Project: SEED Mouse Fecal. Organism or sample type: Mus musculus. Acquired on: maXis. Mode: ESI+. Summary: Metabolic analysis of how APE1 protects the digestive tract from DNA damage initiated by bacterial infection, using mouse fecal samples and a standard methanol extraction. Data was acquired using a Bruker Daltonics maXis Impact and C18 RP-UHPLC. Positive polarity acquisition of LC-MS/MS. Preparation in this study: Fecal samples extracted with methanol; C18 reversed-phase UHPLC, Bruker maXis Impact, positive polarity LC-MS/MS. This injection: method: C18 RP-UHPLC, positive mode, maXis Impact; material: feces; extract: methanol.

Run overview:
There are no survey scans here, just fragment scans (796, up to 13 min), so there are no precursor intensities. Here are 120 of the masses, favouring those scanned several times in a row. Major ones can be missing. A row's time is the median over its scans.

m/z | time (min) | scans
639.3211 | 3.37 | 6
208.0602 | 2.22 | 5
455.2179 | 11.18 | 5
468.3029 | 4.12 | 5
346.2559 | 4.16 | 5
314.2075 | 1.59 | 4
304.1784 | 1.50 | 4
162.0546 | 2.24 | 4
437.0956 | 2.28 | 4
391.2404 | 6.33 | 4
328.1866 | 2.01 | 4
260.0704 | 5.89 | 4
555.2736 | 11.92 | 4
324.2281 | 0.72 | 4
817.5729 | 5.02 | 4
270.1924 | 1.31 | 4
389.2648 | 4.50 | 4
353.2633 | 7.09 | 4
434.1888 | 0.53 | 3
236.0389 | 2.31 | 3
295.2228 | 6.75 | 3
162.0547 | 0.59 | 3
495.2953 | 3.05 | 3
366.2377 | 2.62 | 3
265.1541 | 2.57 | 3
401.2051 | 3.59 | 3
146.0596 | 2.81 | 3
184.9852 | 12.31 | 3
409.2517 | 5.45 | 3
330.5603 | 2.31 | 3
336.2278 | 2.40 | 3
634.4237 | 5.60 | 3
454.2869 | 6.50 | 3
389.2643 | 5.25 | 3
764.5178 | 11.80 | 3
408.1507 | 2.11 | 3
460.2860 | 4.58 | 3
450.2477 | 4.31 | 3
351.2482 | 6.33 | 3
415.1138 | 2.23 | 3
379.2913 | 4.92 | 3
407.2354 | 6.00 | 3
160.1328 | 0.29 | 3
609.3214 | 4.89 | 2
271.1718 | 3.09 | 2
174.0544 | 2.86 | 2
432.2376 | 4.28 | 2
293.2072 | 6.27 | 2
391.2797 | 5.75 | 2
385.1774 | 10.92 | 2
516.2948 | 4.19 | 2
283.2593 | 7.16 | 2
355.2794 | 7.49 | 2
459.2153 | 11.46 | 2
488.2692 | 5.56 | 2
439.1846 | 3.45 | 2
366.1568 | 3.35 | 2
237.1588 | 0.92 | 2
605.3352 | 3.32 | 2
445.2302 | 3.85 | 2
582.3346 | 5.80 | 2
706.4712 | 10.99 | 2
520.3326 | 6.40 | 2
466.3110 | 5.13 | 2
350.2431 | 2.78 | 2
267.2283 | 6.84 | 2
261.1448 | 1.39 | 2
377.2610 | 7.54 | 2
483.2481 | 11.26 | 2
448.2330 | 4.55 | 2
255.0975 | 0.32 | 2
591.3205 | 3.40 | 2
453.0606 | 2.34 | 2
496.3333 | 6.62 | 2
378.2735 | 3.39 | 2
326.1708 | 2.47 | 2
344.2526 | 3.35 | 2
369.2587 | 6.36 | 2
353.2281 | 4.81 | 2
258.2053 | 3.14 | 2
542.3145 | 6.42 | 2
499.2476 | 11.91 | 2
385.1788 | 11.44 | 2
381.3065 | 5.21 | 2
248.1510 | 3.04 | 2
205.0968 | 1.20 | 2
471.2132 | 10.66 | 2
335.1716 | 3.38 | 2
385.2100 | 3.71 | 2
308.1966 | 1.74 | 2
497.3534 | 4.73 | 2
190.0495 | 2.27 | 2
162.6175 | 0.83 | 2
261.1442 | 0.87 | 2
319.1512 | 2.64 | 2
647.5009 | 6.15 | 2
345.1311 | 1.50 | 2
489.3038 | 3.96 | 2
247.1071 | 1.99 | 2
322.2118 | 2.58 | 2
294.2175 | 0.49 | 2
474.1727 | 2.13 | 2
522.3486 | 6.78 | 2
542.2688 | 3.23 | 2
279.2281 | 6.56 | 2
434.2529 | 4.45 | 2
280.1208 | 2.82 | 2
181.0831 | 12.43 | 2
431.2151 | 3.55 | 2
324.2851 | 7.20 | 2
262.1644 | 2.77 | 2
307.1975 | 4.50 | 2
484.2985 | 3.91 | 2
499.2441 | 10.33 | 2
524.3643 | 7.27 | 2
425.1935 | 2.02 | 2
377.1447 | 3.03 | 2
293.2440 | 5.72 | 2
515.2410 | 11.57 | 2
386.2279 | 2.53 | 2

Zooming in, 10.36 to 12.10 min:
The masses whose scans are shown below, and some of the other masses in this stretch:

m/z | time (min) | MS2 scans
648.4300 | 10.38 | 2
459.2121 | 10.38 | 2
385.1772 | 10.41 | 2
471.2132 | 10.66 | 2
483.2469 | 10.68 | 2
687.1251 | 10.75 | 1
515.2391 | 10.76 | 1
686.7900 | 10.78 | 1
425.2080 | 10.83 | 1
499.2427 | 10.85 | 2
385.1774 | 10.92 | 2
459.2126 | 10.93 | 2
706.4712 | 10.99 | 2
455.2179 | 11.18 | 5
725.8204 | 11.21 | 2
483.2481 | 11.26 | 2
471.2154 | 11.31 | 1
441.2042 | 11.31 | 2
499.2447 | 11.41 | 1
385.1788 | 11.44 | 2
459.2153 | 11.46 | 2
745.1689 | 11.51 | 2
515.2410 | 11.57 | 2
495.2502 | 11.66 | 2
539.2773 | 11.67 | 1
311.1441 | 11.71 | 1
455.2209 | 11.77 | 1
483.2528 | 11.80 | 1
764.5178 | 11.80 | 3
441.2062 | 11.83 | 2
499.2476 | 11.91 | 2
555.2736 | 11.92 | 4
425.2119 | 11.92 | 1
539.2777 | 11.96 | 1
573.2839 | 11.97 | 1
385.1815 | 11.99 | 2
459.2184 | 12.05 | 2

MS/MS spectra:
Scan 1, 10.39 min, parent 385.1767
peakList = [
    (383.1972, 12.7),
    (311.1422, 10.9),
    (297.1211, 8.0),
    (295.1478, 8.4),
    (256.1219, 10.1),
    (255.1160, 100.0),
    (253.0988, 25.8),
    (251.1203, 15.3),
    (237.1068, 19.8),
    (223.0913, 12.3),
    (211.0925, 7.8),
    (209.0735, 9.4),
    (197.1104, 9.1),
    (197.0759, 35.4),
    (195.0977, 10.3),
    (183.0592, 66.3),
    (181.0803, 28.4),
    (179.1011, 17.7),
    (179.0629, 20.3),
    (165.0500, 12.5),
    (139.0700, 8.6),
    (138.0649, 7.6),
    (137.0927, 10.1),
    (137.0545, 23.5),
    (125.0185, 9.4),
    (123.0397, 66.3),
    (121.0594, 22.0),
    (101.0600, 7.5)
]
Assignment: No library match. No confident formula. Small ions: 138.0649 C6H8N3O+, 101.0600 C5H9O2+.

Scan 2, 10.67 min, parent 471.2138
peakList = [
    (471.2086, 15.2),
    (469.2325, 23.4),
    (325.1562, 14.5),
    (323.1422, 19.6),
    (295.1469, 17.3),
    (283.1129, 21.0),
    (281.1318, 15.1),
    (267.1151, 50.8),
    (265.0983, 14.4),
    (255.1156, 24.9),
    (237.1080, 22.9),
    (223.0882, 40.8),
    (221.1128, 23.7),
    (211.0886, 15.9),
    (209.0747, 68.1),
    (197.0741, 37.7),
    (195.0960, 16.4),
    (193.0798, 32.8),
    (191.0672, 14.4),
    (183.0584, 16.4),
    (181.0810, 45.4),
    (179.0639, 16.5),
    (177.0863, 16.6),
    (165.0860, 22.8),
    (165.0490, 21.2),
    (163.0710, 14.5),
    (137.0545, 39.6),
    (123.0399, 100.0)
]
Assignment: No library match. Tentative formulas, best first: C22H35N2O7S+ 0.10. Precursor loses C6H10O4 to 325.1562.

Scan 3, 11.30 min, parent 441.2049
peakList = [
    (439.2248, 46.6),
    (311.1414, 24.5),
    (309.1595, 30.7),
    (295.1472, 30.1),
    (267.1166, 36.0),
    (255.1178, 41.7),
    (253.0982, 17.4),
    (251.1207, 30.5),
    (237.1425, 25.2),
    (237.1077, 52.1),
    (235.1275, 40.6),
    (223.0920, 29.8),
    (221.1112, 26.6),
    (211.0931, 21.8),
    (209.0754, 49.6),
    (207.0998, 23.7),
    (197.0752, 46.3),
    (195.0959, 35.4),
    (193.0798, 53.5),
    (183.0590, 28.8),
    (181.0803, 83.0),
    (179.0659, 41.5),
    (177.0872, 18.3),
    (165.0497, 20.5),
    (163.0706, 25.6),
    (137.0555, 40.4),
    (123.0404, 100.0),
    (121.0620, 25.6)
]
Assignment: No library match. Tentative formulas, best first: C21H33N2O6S+ 0.14. Precursor loses C6H10O4 to 295.1472.

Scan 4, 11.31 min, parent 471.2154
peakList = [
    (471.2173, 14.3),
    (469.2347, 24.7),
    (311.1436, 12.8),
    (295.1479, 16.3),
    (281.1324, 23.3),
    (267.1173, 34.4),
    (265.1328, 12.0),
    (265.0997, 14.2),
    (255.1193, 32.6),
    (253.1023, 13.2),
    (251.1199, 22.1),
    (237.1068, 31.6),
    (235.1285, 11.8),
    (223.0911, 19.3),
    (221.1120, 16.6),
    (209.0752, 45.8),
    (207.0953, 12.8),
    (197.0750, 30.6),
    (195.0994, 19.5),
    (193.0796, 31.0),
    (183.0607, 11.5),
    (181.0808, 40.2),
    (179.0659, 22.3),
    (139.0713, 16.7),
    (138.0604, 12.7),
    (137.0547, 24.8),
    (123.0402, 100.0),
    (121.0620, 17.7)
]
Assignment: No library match. Tentative formulas, best first: C22H35N2O7S+ 0.14.

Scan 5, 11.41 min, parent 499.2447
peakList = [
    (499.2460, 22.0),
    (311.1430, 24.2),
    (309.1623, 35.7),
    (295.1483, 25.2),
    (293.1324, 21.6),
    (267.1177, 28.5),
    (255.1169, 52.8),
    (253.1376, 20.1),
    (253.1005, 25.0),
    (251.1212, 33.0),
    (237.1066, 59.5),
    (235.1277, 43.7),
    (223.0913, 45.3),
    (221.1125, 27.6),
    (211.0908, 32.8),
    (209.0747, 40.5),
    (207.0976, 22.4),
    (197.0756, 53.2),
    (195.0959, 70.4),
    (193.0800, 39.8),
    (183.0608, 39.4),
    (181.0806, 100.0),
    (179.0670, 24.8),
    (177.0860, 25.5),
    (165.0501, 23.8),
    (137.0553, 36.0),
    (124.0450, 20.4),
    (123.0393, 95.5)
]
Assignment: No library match. Tentative formulas, best first: C24H39N2O7S+ 0.10.

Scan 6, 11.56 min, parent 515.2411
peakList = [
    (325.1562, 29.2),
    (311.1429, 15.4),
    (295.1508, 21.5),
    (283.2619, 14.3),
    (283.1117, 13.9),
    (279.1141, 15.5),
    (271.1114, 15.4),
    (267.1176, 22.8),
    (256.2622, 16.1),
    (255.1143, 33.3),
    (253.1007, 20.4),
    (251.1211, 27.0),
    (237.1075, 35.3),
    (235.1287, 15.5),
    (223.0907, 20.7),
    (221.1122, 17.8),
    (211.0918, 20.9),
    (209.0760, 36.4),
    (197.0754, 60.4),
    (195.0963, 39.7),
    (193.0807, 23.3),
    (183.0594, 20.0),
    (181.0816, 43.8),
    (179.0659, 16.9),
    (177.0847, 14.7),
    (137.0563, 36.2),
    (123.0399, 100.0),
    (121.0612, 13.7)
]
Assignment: Best ion formula, uncertain: C21H35N6O9+. The call may need more than this one scan. Estimated probability 0.63.
Peak assignments: 121.0612 C3H9N2O3+; 123.0399 C2H7N2O4+; 193.0807 C6H13N2O5+; 195.0963 C6H15N2O5+; 197.0754 C5H13N2O6+; 209.0760 C6H13N2O6+; 221.1122 C8H17N2O5+; 223.0907 C7H15N2O6+; 295.1508 C12H19N6O3+; 311.1429 C11H23N2O8+

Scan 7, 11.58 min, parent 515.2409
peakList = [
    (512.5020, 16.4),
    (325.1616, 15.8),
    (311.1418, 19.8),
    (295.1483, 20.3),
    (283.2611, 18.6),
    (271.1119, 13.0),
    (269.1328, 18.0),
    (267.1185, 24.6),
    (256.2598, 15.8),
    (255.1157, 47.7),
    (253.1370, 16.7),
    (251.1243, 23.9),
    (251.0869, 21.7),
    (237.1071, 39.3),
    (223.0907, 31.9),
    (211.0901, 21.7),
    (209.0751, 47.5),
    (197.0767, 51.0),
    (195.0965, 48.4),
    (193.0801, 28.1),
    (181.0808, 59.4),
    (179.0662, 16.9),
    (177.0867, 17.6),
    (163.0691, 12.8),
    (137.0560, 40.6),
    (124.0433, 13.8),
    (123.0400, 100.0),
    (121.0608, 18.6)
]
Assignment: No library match. No confident formula.

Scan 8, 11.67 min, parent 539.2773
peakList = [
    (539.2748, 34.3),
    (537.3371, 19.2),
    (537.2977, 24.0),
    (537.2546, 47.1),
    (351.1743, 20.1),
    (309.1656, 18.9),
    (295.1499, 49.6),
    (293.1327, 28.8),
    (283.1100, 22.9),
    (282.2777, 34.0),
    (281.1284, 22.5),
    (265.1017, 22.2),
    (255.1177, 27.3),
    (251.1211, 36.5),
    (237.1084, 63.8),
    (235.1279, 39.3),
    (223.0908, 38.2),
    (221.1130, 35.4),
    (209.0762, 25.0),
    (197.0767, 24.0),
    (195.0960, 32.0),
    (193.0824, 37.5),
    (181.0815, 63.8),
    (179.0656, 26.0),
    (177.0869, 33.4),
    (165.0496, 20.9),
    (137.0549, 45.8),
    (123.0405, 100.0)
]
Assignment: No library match. Tentative formulas, best first: C27H43N2O7S+ 0.14.

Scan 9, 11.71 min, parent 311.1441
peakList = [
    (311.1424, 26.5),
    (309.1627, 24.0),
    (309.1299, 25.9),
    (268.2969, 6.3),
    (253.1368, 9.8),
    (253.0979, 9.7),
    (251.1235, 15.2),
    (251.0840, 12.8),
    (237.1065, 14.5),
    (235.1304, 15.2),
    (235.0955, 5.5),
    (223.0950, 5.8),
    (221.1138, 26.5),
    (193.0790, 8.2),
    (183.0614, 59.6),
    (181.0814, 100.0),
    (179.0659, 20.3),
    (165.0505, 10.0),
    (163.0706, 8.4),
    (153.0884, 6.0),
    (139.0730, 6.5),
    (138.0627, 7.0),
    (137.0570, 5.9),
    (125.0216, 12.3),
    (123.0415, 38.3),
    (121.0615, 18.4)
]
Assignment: Best ion formula, uncertain: C14H24NaO6+. The call may need more than this one scan.

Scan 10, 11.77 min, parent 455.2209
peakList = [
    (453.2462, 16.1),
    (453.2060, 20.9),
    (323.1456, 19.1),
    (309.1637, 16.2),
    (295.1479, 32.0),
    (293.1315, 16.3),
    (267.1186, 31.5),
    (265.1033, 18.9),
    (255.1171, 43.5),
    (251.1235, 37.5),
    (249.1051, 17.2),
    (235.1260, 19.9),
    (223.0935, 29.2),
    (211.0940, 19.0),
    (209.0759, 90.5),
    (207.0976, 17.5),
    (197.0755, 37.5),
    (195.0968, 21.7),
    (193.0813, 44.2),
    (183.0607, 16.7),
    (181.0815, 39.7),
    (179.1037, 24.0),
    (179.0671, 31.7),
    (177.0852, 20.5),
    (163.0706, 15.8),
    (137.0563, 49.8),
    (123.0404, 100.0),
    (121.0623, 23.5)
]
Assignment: Ion C21H36NaO9+, likely [M+Na]+ of C21H36O9; structure open.

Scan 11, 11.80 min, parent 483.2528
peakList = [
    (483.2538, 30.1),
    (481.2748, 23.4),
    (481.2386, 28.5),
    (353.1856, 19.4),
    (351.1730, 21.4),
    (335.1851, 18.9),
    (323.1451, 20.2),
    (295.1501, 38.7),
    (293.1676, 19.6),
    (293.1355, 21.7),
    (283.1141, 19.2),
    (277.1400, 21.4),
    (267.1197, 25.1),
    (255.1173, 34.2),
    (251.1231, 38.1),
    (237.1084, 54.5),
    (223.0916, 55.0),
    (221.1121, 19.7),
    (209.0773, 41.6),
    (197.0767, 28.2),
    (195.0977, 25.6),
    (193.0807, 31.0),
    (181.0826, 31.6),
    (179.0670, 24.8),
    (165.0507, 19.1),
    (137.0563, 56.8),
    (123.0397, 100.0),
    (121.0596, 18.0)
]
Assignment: Best ion formula, uncertain: C23H40NaO9+. A better scan would help confirm this. Estimated probability 0.51.
Peak assignments: 137.0563 C6H10NaO2+; 165.0507 C7H10NaO3+; 179.0670 C8H12NaO3+; 181.0826 C8H14NaO3+; 195.0977 C9H16NaO3+; 197.0767 C8H14NaO4+; 209.0773 C9H14NaO4+; 237.1084 C11H18NaO4+; 251.1231 C12H20NaO4+; 255.1173 C20H15+; 267.1197 C12H20NaO5+; 277.1400 C14H22NaO4+; 283.1141 C12H20NaO6+; 293.1355 C14H22NaO5+; 295.1501 C14H24NaO5+; 323.1451 C15H24NaO6+; 483.2538 precursor

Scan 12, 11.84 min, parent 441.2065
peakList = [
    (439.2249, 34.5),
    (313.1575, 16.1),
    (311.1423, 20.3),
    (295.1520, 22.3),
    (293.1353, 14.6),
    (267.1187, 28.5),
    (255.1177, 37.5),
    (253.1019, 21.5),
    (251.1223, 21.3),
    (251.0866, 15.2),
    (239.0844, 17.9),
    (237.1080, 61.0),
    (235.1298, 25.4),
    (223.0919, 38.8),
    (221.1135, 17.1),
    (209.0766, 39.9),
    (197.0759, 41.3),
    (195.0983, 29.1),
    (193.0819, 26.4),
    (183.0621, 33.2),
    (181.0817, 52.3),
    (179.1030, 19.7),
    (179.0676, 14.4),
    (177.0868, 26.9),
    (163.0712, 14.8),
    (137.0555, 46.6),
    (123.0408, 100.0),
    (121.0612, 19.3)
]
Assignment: Best ion formula, uncertain: C20H34NaO9+. A better scan would help confirm this. Estimated probability 0.51.
Peak assignments: 121.0612 C6H10NaO+; 123.0408 C5H8NaO2+; 179.0676 C8H12NaO3+; 179.1030 C9H16NaO2+; 183.0621 C7H12NaO4+; 193.0819 C9H14NaO3+; 195.0983 C9H16NaO3+; 209.0766 C9H14NaO4+; 221.1135 C11H18NaO3+; 223.0919 C10H16NaO4+; 235.1298 C12H20NaO3+; 237.1080 C11H18NaO4+; 251.0866 C11H16NaO5+; 267.1187 C12H20NaO5+; 293.1353 C14H22NaO5+

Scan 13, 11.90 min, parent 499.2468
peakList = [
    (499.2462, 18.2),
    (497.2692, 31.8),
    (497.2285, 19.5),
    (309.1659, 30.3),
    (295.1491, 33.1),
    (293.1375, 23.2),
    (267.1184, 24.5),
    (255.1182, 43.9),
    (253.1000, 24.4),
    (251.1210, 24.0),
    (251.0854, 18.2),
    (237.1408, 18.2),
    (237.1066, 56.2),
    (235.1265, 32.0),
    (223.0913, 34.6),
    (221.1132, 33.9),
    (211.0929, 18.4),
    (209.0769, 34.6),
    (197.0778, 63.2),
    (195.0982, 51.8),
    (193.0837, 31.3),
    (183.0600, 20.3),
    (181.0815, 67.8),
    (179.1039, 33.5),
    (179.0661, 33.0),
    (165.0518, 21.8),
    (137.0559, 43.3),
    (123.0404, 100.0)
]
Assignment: Best ion formula, uncertain: C23H40NaO10+. A better scan would help confirm this. Estimated probability 0.65.
Peak assignments: 123.0404 C5H8NaO2+; 137.0559 C6H10NaO2+; 165.0518 C7H10NaO3+; 179.1039 C9H16NaO2+; 193.0837 C9H14NaO3+; 195.0982 C9H16NaO3+; 197.0778 C8H14NaO4+; 209.0769 C9H14NaO4+; 211.0929 C9H16NaO4+; 221.1132 C11H18NaO3+; 253.1000 C20H13+; 255.1182 C11H20NaO5+; 267.1184 C12H20NaO5+; 295.1491 C14H24NaO5+; 309.1659 C15H26NaO5+; 499.2462 precursor

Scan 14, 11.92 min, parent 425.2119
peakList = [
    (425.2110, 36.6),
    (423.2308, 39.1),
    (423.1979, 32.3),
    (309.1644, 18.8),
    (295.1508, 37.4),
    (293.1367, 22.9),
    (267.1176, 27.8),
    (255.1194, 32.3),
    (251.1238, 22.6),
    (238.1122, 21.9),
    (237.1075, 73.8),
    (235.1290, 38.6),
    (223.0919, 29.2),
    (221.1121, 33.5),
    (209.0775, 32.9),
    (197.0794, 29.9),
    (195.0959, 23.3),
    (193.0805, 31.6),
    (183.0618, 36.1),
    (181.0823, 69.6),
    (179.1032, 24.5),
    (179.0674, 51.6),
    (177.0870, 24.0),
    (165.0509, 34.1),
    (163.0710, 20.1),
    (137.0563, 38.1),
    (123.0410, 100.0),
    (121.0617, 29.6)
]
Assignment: Ion C20H34NaO8+, likely [M+Na]+ of C20H34O8; structure open. Estimated probability 0.88.
Peak assignments: 121.0617 C6H10NaO+; 123.0410 C5H8NaO2+; 137.0563 C6H10NaO2+; 165.0509 C7H10NaO3+; 177.0870 C9H14NaO2+; 179.0674 C8H12NaO3+; 179.1032 C9H16NaO2+; 181.0823 C8H14NaO3+; 183.0618 C7H12NaO4+; 197.0794 C10H13O4+; 209.0775 C9H14NaO4+; 223.0919 C10H16NaO4+; 235.1290 C12H20NaO3+; 237.1075 C11H18NaO4+; 251.1238 C12H20NaO4+; 255.1194 C11H20NaO5+; 295.1508 C14H24NaO5+; 309.1644 C15H26NaO5+; 425.2110 precursor

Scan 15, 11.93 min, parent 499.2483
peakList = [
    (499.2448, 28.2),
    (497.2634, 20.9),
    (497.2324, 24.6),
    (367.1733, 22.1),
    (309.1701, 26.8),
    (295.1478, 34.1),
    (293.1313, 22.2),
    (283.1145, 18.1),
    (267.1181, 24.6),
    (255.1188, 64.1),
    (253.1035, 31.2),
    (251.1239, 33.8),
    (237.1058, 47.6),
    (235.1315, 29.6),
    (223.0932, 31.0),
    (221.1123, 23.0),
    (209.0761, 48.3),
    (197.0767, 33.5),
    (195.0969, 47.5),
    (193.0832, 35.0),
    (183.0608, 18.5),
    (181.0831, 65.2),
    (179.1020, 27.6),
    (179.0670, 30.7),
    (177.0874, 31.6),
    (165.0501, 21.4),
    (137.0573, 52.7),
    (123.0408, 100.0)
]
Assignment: Best ion formula, uncertain: C23H40NaO10+. A better scan would help confirm this. Estimated probability 0.71.
Peak assignments: 123.0408 C5H8NaO2+; 137.0573 C6H10NaO2+; 177.0874 C9H14NaO2+; 179.0670 C8H12NaO3+; 181.0831 C8H14NaO3+; 193.0832 C9H14NaO3+; 197.0767 C8H14NaO4+; 223.0932 C10H16NaO4+; 235.1315 C14H19O3+; 251.1239 C12H20NaO4+; 253.1035 C11H18NaO5+; 255.1188 C11H20NaO5+; 267.1181 C12H20NaO5+; 283.1145 C12H20NaO6+; 309.1701 C17H25O5+; 367.1733 C17H28NaO7+; 499.2448 precursor

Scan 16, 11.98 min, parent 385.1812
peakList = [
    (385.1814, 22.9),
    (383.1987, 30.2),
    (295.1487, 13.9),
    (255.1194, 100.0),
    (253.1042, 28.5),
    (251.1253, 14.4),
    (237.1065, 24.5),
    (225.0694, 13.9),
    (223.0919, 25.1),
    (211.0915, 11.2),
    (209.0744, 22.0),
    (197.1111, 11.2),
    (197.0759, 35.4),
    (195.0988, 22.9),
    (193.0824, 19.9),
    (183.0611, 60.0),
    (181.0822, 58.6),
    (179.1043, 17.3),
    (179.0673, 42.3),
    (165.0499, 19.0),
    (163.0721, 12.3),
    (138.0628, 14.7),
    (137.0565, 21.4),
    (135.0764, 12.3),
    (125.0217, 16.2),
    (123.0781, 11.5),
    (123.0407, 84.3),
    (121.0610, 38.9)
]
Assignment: Best ion formula, uncertain: C17H30NaO8+. Estimated probability 0.60.
Peak assignments: 121.0610 C6H10NaO+; 123.0407 C5H8NaO2+; 123.0781 C6H12NaO+; 137.0565 C6H10NaO2+; 163.0721 C8H12NaO2+; 179.0673 C8H12NaO3+; 179.1043 C9H16NaO2+; 181.0822 C8H14NaO3+; 183.0611 C7H12NaO4+; 193.0824 C9H14NaO3+; 195.0988 C9H16NaO3+; 223.0919 C10H16NaO4+; 251.1253 C12H20NaO4+; 253.1042 C11H18NaO5+; 255.1194 C11H20NaO5+; 295.1487 C14H24NaO5+; 385.1814 precursor

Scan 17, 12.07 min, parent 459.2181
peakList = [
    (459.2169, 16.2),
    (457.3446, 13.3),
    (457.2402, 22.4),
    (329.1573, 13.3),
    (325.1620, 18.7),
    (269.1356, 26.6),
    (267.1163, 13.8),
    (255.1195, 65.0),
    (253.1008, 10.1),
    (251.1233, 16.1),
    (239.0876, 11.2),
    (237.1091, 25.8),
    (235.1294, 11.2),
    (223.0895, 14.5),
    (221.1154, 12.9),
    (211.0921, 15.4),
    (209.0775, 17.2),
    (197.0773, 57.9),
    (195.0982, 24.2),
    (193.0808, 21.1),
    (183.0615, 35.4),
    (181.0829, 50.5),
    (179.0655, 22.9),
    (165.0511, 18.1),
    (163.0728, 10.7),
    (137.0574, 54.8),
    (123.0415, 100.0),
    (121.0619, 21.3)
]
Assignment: Best ion formula, uncertain: C20H36NaO10+. Another ion of the same compound would help confirm this. Estimated probability 0.71.
Peak assignments: 121.0619 C6H10NaO+; 123.0415 C5H8NaO2+; 137.0574 C6H10NaO2+; 163.0728 C8H12NaO2+; 165.0511 C7H10NaO3+; 181.0829 C8H14NaO3+; 183.0615 C7H12NaO4+; 195.0982 C9H16NaO3+; 197.0773 C8H14NaO4+; 209.0775 C9H14NaO4+; 211.0921 C9H16NaO4+; 221.1154 C13H17O3+; 235.1294 C12H20NaO3+; 237.1091 C11H18NaO4+; 239.0876 C10H16NaO5+; 251.1233 C12H20NaO4+; 255.1195 C11H20NaO5+; 269.1356 C12H22NaO5+; 459.2169 precursor

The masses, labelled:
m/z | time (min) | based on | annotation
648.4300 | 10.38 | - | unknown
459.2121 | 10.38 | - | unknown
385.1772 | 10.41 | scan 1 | unknown
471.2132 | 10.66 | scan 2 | unknown
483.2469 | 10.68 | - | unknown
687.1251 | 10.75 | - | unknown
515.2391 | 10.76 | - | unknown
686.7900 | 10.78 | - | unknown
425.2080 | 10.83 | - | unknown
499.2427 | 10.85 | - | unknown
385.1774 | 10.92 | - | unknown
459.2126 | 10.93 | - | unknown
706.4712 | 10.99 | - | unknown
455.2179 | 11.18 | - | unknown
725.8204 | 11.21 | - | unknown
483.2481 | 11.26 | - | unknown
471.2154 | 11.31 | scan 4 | unknown
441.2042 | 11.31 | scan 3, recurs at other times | unknown (perhaps background, or a peak's tail)
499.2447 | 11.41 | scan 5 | unknown
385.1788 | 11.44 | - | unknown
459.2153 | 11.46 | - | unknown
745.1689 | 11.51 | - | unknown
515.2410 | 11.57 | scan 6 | tentatively C21H35N6O9+
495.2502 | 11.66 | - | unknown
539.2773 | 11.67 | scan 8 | unknown
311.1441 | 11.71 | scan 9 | tentatively C14H24NaO6+
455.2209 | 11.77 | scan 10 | probably C21H36O9 [M+Na]+
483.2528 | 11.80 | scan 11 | tentatively C23H40NaO9+
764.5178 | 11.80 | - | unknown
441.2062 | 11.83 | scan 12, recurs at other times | tentatively C20H34NaO9+ (perhaps background, or a peak's tail)
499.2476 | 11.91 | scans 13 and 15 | tentatively C23H40NaO10+
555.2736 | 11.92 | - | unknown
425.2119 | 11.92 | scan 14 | probably C20H34O8 [M+Na]+
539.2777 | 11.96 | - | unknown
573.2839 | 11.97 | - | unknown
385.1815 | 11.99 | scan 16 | tentatively C17H30NaO8+
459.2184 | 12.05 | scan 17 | tentatively C20H36NaO10+